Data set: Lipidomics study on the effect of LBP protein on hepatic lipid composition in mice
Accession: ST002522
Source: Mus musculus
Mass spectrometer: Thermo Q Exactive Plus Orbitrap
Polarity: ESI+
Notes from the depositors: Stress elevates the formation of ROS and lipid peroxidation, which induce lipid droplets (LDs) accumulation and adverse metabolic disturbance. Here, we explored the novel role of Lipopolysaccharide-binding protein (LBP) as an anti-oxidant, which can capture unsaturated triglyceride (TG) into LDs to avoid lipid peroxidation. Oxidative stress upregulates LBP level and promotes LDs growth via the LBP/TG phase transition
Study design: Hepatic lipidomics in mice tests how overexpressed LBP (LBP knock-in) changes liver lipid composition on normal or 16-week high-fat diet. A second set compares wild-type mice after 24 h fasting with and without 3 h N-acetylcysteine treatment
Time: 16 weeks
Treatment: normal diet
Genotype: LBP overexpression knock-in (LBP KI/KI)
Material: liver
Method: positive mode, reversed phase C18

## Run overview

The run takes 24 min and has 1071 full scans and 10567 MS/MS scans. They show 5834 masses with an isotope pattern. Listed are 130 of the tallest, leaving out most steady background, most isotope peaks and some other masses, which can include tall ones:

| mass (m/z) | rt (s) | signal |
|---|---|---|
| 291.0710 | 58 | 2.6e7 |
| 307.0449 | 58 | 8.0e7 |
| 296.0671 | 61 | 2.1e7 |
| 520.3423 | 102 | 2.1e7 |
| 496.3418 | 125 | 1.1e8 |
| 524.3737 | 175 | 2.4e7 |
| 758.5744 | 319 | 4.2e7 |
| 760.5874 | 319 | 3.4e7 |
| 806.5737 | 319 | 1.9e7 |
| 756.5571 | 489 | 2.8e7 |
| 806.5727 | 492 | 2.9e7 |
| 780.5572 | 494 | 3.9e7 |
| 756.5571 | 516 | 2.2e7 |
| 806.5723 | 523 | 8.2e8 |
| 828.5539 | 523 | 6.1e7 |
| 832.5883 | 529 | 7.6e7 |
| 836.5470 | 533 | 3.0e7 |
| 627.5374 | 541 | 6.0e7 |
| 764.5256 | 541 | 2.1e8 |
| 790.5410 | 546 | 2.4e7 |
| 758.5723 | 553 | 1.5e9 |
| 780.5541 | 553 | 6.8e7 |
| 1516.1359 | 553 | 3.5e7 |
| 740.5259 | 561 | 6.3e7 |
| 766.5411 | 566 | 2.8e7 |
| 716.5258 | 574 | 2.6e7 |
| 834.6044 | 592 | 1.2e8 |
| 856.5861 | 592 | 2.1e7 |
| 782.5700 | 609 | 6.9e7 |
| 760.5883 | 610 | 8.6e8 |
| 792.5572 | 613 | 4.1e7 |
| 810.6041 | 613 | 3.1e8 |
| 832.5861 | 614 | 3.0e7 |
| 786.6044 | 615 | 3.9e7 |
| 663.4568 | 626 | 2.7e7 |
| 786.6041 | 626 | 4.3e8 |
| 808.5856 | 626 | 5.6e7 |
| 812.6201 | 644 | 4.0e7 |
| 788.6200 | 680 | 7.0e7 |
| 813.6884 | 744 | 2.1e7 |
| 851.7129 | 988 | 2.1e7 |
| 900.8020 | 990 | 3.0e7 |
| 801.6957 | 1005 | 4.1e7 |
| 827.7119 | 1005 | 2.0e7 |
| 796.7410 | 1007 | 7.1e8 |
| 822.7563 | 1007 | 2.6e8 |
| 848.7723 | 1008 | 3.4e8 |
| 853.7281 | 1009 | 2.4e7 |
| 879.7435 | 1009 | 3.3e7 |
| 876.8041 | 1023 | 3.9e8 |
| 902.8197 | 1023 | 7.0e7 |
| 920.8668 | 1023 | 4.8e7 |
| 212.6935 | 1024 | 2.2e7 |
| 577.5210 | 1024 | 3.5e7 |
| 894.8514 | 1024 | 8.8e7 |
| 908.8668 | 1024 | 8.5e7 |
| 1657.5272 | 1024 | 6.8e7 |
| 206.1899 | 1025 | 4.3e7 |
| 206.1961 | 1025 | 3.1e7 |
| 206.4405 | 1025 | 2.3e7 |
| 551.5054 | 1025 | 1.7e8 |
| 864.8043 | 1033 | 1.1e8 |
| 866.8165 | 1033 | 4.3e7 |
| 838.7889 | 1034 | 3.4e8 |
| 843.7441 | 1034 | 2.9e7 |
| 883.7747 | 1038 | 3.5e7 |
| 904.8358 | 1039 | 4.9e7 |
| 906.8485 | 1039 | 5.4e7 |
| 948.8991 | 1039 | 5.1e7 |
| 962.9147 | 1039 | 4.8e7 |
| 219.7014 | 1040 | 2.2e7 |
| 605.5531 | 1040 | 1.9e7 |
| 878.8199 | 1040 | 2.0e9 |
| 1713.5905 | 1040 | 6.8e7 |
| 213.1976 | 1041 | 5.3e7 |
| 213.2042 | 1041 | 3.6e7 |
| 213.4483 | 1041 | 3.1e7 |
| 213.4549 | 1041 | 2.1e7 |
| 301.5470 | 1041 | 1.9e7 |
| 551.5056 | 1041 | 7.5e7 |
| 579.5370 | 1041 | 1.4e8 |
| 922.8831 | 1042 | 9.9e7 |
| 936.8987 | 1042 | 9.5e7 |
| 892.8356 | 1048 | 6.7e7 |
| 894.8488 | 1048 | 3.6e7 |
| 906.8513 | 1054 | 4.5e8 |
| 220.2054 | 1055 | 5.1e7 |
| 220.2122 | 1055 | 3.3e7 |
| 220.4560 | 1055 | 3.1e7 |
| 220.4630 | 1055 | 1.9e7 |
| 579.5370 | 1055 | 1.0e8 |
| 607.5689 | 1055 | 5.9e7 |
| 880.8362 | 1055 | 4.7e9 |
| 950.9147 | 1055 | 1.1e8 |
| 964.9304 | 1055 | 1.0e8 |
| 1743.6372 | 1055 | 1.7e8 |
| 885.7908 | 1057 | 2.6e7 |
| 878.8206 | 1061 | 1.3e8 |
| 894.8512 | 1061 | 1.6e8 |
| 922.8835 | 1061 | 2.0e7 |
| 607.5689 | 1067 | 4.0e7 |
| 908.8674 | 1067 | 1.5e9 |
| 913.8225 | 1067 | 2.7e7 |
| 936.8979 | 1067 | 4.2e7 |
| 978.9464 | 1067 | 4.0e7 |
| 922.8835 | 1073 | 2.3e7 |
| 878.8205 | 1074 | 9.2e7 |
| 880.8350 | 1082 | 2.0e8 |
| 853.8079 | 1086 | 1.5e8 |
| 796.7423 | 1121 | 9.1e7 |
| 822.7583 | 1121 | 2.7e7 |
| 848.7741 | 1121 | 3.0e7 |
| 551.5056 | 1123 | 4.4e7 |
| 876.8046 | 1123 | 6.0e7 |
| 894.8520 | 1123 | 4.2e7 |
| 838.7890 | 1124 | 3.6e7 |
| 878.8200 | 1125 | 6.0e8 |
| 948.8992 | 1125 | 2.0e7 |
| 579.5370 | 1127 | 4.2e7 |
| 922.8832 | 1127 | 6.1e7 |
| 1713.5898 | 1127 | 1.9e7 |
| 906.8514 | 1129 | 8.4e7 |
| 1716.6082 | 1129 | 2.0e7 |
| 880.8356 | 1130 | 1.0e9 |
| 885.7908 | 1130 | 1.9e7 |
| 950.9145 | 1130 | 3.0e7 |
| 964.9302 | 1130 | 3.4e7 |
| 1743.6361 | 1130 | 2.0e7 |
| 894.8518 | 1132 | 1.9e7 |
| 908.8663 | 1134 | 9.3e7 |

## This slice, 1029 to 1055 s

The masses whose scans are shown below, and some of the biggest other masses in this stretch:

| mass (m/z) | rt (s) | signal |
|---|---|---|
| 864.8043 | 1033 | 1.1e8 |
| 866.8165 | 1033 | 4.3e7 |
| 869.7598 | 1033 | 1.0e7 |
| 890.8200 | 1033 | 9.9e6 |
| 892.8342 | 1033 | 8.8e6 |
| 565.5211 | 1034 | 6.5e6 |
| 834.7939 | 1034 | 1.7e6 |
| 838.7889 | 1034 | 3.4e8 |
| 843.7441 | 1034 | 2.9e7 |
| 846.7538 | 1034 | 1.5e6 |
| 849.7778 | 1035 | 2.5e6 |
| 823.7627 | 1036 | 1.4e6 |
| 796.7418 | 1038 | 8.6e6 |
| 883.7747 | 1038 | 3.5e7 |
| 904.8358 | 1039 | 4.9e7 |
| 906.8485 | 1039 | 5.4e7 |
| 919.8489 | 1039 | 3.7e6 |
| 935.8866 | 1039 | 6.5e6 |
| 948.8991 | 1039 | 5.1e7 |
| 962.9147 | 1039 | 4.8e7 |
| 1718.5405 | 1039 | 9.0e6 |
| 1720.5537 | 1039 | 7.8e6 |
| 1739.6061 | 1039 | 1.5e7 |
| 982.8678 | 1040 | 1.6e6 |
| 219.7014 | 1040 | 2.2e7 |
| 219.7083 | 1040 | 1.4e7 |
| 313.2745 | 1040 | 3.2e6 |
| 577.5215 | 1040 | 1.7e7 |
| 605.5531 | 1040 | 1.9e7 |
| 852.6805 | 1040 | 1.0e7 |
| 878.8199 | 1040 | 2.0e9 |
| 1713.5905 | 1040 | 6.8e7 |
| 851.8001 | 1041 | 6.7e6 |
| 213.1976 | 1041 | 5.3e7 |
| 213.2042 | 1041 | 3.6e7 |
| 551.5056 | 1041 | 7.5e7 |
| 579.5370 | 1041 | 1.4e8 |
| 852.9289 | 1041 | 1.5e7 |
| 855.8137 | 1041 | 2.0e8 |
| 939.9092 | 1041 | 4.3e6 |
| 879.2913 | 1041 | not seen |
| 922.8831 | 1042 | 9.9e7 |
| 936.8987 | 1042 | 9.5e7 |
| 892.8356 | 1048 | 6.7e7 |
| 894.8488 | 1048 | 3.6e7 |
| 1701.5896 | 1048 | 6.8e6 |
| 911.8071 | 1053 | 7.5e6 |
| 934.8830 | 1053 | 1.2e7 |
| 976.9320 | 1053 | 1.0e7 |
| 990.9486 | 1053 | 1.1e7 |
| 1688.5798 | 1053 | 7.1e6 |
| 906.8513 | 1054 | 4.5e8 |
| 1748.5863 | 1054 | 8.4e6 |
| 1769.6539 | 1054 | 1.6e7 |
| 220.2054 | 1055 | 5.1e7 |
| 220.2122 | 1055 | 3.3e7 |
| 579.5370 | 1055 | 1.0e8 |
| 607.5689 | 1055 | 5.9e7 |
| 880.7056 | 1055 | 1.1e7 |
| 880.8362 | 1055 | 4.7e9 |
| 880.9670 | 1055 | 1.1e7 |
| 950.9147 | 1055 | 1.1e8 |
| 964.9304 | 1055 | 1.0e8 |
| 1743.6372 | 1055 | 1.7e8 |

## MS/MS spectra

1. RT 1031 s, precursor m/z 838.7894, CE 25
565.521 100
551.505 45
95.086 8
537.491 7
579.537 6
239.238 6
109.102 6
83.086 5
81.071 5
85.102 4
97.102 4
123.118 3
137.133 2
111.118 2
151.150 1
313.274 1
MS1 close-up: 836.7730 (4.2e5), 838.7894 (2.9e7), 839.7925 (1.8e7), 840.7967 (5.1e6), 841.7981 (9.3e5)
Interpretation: triacylglycerol; TG 49:0; C52H100O6; [M+NH4]+.
Assigned peaks:
  81.071 C6H9+
  83.086 C6H11+
  85.102 C6H13+
  95.086 C7H11+
  109.102 C8H13+
  537.491 C34H65O4+

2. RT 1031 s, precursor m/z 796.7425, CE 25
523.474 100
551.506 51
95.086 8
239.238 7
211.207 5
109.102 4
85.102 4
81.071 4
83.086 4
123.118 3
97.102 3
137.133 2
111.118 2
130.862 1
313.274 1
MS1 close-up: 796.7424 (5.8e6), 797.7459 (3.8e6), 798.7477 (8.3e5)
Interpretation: Lipid: TG 46:0 (C49H94O6, [M+NH4]+). Sum composition; the individual chains are not resolved.
Assigned peaks:
  81.071 C6H9+
  85.102 C6H13+
  95.086 C7H11+
  109.102 C8H13+
  211.207 C14H27O+

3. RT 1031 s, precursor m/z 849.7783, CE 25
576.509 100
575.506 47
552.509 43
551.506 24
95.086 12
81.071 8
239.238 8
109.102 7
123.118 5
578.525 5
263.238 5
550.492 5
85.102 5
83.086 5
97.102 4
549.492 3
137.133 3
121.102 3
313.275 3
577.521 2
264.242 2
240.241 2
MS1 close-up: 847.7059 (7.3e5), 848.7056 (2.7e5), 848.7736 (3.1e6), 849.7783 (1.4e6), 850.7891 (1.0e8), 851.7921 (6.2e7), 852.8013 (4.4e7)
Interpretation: The ion is C53H102NO6+. The selected precursor is its M+1 isotope peak.

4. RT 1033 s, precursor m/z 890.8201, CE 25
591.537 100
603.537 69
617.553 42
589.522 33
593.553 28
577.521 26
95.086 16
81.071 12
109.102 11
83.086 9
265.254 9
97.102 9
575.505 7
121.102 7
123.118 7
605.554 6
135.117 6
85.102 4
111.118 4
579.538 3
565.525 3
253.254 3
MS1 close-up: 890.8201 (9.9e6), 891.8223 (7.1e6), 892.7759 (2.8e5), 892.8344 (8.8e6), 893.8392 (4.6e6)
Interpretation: Level 3: TG 53:2 | C56H104O6 | [M+NH4]+.
Assigned peaks:
  81.071 C6H9+
  83.086 C6H11+
  85.102 C6H13+
  95.086 C7H11+
  97.102 C7H13+
  109.102 C8H13+
  121.102 C9H13+
  123.118 C9H15+
  135.117 C10H15+
  605.554 C39H73O4+
  617.553 C40H73O4+

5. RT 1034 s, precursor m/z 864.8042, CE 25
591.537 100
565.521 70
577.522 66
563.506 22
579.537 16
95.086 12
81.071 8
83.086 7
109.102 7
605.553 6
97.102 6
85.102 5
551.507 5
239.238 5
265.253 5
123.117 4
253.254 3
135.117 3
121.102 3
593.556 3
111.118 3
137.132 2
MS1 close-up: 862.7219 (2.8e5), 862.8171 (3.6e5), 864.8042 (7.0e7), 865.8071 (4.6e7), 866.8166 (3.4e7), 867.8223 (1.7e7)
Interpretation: Level 3: TG 51:1 | C54H102O6 | [M+NH4]+.
Assigned peaks:
  81.071 C6H9+
  83.086 C6H11+
  85.102 C6H13+
  95.086 C7H11+
  97.102 C7H13+
  109.102 C8H13+
  123.117 C9H15+
  551.507 C35H67O4+

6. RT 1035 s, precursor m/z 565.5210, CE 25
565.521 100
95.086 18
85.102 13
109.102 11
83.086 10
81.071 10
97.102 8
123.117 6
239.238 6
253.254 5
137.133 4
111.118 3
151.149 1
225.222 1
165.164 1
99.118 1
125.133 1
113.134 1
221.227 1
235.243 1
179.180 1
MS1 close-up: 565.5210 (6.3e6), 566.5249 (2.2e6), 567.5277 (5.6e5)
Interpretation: The ion is C36H69O4+. (p = 1.00). Class: Glycerolipids.
Assigned peaks:
  81.071 C6H9+
  83.086 C6H11+
  85.102 C6H13+
  95.086 C7H11+
  97.102 C7H13+
  99.118 C7H15+
  109.102 C8H13+
  111.118 C8H15+
  123.117 C9H15+
  125.133 C9H17+
  137.133 C10H17+
  151.149 C11H19+
  165.164 C12H21+
  565.521 precursor

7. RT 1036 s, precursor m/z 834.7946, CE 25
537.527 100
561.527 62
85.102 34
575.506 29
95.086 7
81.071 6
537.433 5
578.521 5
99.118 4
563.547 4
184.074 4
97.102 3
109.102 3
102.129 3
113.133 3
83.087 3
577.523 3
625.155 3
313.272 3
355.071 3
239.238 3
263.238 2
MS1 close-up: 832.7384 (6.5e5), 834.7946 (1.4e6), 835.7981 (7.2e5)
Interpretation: C53H104NO5+; most likely C53H100O5 as [M+NH4]+. No structure assigned. (p = 0.94). Class: Glycerolipids.
Assigned peaks:
  81.071 C6H9+
  85.102 C6H13+
  95.086 C7H11+
  99.118 C7H15+
  537.527 C35H69O3+
  561.527 C37H69O3+
  563.547 C37H71O3+
  578.521 C36H68NO4+

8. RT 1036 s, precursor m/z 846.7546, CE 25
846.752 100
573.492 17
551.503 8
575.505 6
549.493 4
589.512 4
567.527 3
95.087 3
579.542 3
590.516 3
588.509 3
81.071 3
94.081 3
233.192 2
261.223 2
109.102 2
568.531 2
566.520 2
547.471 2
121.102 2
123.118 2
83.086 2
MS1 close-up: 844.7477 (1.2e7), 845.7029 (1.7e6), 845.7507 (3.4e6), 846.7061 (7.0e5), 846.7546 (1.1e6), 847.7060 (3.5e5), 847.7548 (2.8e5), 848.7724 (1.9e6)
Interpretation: By mass alone: 123.118 C9H15+, 121.102 C9H13+, 109.102 C8H13+, 95.087 C7H11+, 83.086 C6H11+, 81.071 C6H9+.

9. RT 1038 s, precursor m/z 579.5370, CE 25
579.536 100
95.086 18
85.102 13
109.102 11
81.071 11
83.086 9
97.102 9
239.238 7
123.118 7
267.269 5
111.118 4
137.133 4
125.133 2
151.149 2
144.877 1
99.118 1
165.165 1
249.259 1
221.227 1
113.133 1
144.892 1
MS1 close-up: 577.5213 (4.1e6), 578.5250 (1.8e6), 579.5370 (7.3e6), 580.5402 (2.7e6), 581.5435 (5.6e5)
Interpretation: C37H71O4+; most likely C37H72O5 as [M+H-H2O]+. No structure assigned. (p = 0.87).
Assigned peaks:
  81.071 C6H9+
  83.086 C6H11+
  85.102 C6H13+
  95.086 C7H11+
  97.102 C7H13+
  99.118 C7H15+
  109.102 C8H13+
  111.118 C8H15+
  123.118 C9H15+
  125.133 C9H17+
  137.133 C10H17+
  151.149 C11H19+
  165.165 C12H21+
  221.227 C16H29+
  579.536 precursor

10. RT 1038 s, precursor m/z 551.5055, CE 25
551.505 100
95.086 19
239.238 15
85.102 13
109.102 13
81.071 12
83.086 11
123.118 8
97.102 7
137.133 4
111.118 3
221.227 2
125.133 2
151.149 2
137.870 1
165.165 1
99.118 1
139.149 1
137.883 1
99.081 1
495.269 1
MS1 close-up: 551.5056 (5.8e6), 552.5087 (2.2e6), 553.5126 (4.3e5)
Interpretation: The ion is C35H67O4+. (p = 1.00). Class: Glycerolipids.
Assigned peaks:
  81.071 C6H9+
  83.086 C6H11+
  85.102 C6H13+
  95.086 C7H11+
  97.102 C7H13+
  99.118 C7H15+
  109.102 C8H13+
  111.118 C8H15+
  123.118 C9H15+
  125.133 C9H17+
  137.133 C10H17+
  151.149 C11H19+
  165.165 C12H21+
  221.227 C16H29+
  551.505 precursor

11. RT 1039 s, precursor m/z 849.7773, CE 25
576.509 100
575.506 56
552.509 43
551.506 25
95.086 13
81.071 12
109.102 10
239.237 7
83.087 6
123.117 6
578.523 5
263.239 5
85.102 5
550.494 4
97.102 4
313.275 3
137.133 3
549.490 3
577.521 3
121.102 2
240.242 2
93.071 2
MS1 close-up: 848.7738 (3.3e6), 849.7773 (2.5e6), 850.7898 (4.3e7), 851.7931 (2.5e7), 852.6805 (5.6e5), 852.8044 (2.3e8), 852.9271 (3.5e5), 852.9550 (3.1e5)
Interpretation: The ion is C53H102NO6+. The selected precursor is its M+1 isotope peak.

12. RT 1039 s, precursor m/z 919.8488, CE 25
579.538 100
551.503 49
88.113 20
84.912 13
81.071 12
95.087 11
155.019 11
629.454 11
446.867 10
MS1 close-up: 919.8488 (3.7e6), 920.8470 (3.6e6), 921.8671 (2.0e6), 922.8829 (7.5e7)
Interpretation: By mass alone: 95.087 C7H11+, 88.113 C5H14N+, 81.071 C6H9+.

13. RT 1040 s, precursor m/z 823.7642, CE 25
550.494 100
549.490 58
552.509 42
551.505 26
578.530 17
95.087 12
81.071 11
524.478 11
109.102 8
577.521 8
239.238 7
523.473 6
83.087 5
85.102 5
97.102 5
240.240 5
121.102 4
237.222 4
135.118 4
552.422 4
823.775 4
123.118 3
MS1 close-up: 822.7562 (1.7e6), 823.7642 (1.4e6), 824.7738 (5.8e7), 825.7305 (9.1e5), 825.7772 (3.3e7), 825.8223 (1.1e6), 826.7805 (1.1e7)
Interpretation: Ion formula probably C51H100NO6+. The selected precursor is its M+1 isotope peak.

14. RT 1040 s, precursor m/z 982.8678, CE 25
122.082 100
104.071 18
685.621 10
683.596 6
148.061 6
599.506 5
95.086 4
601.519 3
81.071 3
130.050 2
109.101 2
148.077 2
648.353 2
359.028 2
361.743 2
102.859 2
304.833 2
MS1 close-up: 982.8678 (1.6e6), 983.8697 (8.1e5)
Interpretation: By mass alone: 122.082 C4H12NO3+, 104.071 C4H10NO2+.

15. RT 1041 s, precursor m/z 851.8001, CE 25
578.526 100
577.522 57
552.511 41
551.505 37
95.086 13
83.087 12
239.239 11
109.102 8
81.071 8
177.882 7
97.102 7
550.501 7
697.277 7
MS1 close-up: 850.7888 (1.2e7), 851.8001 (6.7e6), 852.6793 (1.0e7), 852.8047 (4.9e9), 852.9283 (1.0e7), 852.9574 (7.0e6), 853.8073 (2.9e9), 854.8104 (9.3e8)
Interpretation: By mass alone: 109.102 C8H13+, 97.102 C7H13+, 95.086 C7H11+, 83.087 C6H11+.

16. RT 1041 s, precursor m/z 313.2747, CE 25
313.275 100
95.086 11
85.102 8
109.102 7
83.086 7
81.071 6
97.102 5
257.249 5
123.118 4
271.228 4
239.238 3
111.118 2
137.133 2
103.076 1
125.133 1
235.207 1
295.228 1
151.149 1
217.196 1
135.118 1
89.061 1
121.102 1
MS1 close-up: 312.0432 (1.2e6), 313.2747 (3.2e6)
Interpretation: Probably MG 16:0, C19H38O4, as [M+H-H2O]+. (p = 0.72).
Assigned peaks:
  81.071 C6H9+
  83.086 C6H11+
  85.102 C6H13+
  95.086 C7H11+
  97.102 C7H13+
  103.076 C5H11O2+
  109.102 C8H13+
  111.118 C8H15+
  121.102 C9H13+
  123.118 C9H15+
  125.133 C9H17+
  135.118 C10H15+
  137.133 C10H17+
  151.149 C11H19+
  217.196 C16H25+
  235.207 C16H27O+
  239.238 C16H31O+
  257.249 C16H33O2+
  271.228 C16H31O3+
  313.275 precursor

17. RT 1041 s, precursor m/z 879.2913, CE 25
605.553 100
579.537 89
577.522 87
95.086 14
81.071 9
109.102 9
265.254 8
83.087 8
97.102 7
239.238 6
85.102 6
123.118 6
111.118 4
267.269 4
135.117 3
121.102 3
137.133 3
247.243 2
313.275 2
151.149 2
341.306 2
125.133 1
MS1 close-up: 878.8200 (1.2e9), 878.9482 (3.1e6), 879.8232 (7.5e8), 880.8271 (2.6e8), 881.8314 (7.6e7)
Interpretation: By mass alone: 123.118 C9H15+, 109.102 C8H13+, 97.102 C7H13+, 95.086 C7H11+, 85.102 C6H13+, 83.087 C6H11+, 81.071 C6H9+.

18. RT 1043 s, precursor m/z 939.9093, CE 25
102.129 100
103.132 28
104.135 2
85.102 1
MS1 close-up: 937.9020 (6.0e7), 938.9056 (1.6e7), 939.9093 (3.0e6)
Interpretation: The ion is C58H119N2O6+. This ion alone may not settle the call. (p = 0.94).
Assigned peaks:
  102.129 C6H16N+

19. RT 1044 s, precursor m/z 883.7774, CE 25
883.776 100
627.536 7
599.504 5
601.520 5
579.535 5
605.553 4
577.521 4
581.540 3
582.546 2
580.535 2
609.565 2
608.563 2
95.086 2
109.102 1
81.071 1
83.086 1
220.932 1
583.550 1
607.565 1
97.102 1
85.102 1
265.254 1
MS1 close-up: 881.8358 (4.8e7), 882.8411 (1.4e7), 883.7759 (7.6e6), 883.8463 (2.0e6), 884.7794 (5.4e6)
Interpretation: C55H104NaO6+; most likely C55H104O6 as [M+Na]+. No structure assigned. (p = 0.73).
Assigned peaks:
  81.071 C6H9+
  83.086 C6H11+
  85.102 C6H13+
  95.086 C7H11+
  97.102 C7H13+
  109.102 C8H13+
  265.254 C18H33O+
  577.521 C35H70NaO4+
  601.520 C37H70NaO4+
  605.553 C37H74NaO4+
  609.565 C40H74NaO2+
  627.536 C39H72NaO4+
  883.776 precursor

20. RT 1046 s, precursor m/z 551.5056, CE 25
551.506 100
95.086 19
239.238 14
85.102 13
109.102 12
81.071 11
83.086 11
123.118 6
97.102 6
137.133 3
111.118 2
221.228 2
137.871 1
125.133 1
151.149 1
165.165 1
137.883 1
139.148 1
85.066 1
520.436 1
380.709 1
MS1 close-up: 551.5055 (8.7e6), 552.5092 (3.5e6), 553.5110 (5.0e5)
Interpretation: The ion is C35H67O4+. (p = 1.00).
Assigned peaks:
  81.071 C6H9+
  83.086 C6H11+
  85.102 C6H13+
  95.086 C7H11+
  97.102 C7H13+
  109.102 C8H13+
  111.118 C8H15+
  123.118 C9H15+
  125.133 C9H17+
  137.133 C10H17+
  151.149 C11H19+
  165.165 C12H21+
  221.228 C16H29+
  551.506 precursor

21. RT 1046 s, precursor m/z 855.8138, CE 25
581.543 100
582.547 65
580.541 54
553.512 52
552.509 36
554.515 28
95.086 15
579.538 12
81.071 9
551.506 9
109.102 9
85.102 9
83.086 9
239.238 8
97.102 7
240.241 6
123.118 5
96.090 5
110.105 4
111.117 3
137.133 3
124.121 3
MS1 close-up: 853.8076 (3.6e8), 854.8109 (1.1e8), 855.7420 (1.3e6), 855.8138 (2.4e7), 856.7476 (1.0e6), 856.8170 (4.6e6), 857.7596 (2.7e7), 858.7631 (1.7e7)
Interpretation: Ion formula probably C52H107N2O6+. This ion alone may not settle the call.

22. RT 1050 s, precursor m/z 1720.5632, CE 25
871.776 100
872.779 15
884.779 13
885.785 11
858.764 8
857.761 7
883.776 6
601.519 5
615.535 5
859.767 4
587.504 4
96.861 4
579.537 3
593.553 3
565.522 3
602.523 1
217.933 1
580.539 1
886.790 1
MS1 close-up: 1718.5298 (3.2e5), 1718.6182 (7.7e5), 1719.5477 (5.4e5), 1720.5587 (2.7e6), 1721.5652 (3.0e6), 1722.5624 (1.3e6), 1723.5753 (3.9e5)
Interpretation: Ion formula probably C108H208NaO12+. This ion alone may not settle the call. Some main peaks are unassigned, so the spectrum may be mixed.

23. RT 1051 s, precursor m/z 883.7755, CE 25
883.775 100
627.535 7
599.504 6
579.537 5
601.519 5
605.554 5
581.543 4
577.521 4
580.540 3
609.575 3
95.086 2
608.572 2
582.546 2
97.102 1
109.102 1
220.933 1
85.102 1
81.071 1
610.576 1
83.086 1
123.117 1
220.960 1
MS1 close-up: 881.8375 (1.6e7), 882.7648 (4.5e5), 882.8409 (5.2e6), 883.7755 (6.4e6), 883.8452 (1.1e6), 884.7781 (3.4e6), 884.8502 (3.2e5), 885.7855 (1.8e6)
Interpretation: The ion is C55H104NaO6+.

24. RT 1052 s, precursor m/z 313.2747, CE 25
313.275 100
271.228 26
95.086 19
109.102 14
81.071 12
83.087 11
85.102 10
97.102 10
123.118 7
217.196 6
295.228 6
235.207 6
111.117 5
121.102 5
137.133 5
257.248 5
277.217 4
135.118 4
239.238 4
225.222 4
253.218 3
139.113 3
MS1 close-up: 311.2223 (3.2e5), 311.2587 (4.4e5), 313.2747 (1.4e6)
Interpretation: The ion is C19H37O3+. May be an in-source fragment. (p = 0.99).
Assigned peaks:
  81.071 C6H9+
  83.087 C6H11+
  85.102 C6H13+
  95.086 C7H11+
  97.102 C7H13+
  109.102 C8H13+
  111.117 C8H15+
  121.102 C9H13+
  123.118 C9H15+
  135.118 C10H15+
  137.133 C10H17+
  139.113 C9H15O+
  253.218 C16H29O2+
  313.275 precursor

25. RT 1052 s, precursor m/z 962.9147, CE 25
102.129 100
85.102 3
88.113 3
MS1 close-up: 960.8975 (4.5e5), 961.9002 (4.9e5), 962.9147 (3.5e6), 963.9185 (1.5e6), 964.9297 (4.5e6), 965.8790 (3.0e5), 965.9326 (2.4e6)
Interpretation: Ion formula probably C61H120NO6+. (p = 0.85)

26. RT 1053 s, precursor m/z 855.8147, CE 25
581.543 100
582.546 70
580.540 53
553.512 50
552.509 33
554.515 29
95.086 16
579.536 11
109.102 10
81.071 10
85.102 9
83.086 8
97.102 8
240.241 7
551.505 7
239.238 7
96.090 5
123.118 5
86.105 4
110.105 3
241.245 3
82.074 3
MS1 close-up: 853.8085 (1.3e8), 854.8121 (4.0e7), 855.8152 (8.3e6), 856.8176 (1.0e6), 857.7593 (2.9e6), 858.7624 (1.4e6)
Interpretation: By mass alone: 109.102 C8H13+, 97.102 C7H13+, 95.086 C7H11+, 85.102 C6H13+, 83.086 C6H11+, 81.071 C6H9+.

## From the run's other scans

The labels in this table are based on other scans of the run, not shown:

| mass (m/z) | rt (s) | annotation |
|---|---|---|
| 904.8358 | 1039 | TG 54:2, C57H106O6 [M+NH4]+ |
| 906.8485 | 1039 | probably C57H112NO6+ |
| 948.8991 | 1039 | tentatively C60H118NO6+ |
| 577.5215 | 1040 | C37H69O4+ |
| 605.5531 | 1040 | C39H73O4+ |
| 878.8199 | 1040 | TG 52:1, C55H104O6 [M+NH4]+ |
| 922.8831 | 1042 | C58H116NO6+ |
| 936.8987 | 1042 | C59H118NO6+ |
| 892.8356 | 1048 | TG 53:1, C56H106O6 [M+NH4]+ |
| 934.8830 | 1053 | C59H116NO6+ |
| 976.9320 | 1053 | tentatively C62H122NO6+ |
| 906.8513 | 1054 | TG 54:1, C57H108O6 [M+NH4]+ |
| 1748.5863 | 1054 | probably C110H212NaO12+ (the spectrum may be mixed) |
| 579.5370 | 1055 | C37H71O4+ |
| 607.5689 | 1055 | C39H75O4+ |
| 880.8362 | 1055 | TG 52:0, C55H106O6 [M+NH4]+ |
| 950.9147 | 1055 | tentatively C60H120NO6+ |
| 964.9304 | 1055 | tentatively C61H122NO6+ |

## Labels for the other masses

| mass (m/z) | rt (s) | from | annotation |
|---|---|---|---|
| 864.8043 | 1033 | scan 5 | TG 51:1, C54H102O6 [M+NH4]+ |
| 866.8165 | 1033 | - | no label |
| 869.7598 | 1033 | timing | probably [M+Na]+ of the molecule that gives 864.8043 (TG 51:1) |
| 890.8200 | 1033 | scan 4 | TG 53:2, C56H104O6 [M+NH4]+ |
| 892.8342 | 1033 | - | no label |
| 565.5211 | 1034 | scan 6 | C36H69O4+ |
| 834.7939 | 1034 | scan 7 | probably C53H100O5 [M+NH4]+ |
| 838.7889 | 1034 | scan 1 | TG 49:0, C52H100O6 [M+NH4]+ |
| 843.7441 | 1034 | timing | probably [M+Na]+ of the molecule that gives 838.7889 (TG 49:0) |
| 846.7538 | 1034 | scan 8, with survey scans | probably an isotope peak of 843.7441 |
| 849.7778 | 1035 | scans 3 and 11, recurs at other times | perhaps an isotope peak of C53H102NO6+ (perhaps background, or a peak's tail) |
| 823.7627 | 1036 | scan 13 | perhaps an isotope peak of C51H100NO6+ |
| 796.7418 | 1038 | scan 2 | TG 46:0, C49H94O6 [M+NH4]+ |
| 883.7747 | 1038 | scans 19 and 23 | probably C55H104O6 [M+Na]+ |
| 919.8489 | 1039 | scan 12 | no label |
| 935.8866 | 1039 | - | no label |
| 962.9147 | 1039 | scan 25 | tentatively C61H120NO6+ |
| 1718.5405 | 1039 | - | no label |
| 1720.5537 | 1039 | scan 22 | tentatively C108H208NaO12+ (the spectrum may be mixed) |
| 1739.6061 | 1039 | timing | probably [2M+NH4]+ of the molecule that gives 878.8199 (TG 52:1) |
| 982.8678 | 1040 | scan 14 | no label |
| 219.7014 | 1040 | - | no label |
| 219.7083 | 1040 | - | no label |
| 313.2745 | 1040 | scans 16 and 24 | likely MG 16:0, C19H38O4 [M+H-H2O]+ |
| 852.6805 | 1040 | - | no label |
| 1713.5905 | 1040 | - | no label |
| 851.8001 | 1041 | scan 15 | no label |
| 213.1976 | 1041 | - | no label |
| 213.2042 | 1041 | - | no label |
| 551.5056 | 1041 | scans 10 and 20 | C35H67O4+ |
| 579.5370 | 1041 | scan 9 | probably C37H72O5 [M+H-H2O]+ |
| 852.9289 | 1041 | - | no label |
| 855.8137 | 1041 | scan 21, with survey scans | probably an isotope peak of 852.8049, and not the ion that its scan alone suggests |
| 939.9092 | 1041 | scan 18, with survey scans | probably an isotope peak of 936.8987, and not the ion that its scan alone suggests |
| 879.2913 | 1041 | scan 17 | no label |
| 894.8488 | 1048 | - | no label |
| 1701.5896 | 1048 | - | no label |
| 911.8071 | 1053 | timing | probably [M+Na]+ of the molecule that gives 906.8513 (TG 54:1) |
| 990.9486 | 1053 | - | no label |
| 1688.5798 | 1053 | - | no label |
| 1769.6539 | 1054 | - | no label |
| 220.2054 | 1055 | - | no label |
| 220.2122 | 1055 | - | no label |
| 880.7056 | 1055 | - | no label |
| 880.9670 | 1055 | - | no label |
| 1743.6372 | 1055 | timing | probably [2M+NH4]+ of the molecule that gives 880.8362 (TG 52:0) |

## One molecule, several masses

- At 1033 s, 2 masses probably come from one molecule, TG 51:1 (C54H102O6): 864.8043 [M+NH4]+ and 869.7598 [M+Na]+.
- At 1034 s, 2 masses probably come from one molecule, TG 49:0 (C52H100O6): 838.7889 [M+NH4]+ and 843.7441 [M+Na]+.
- At 1040 s, 2 masses probably come from one molecule, TG 52:1 (C55H104O6): 878.8199 [M+NH4]+ and 1739.6061 [2M+NH4]+.
- At 1054 s, 2 masses probably come from one molecule, TG 54:1 (C57H108O6): 906.8513 [M+NH4]+ and 911.8071 [M+Na]+.
- At 1055 s, 2 masses probably come from one molecule, TG 52:0 (C55H106O6): 880.8362 [M+NH4]+ and 1743.6372 [2M+NH4]+.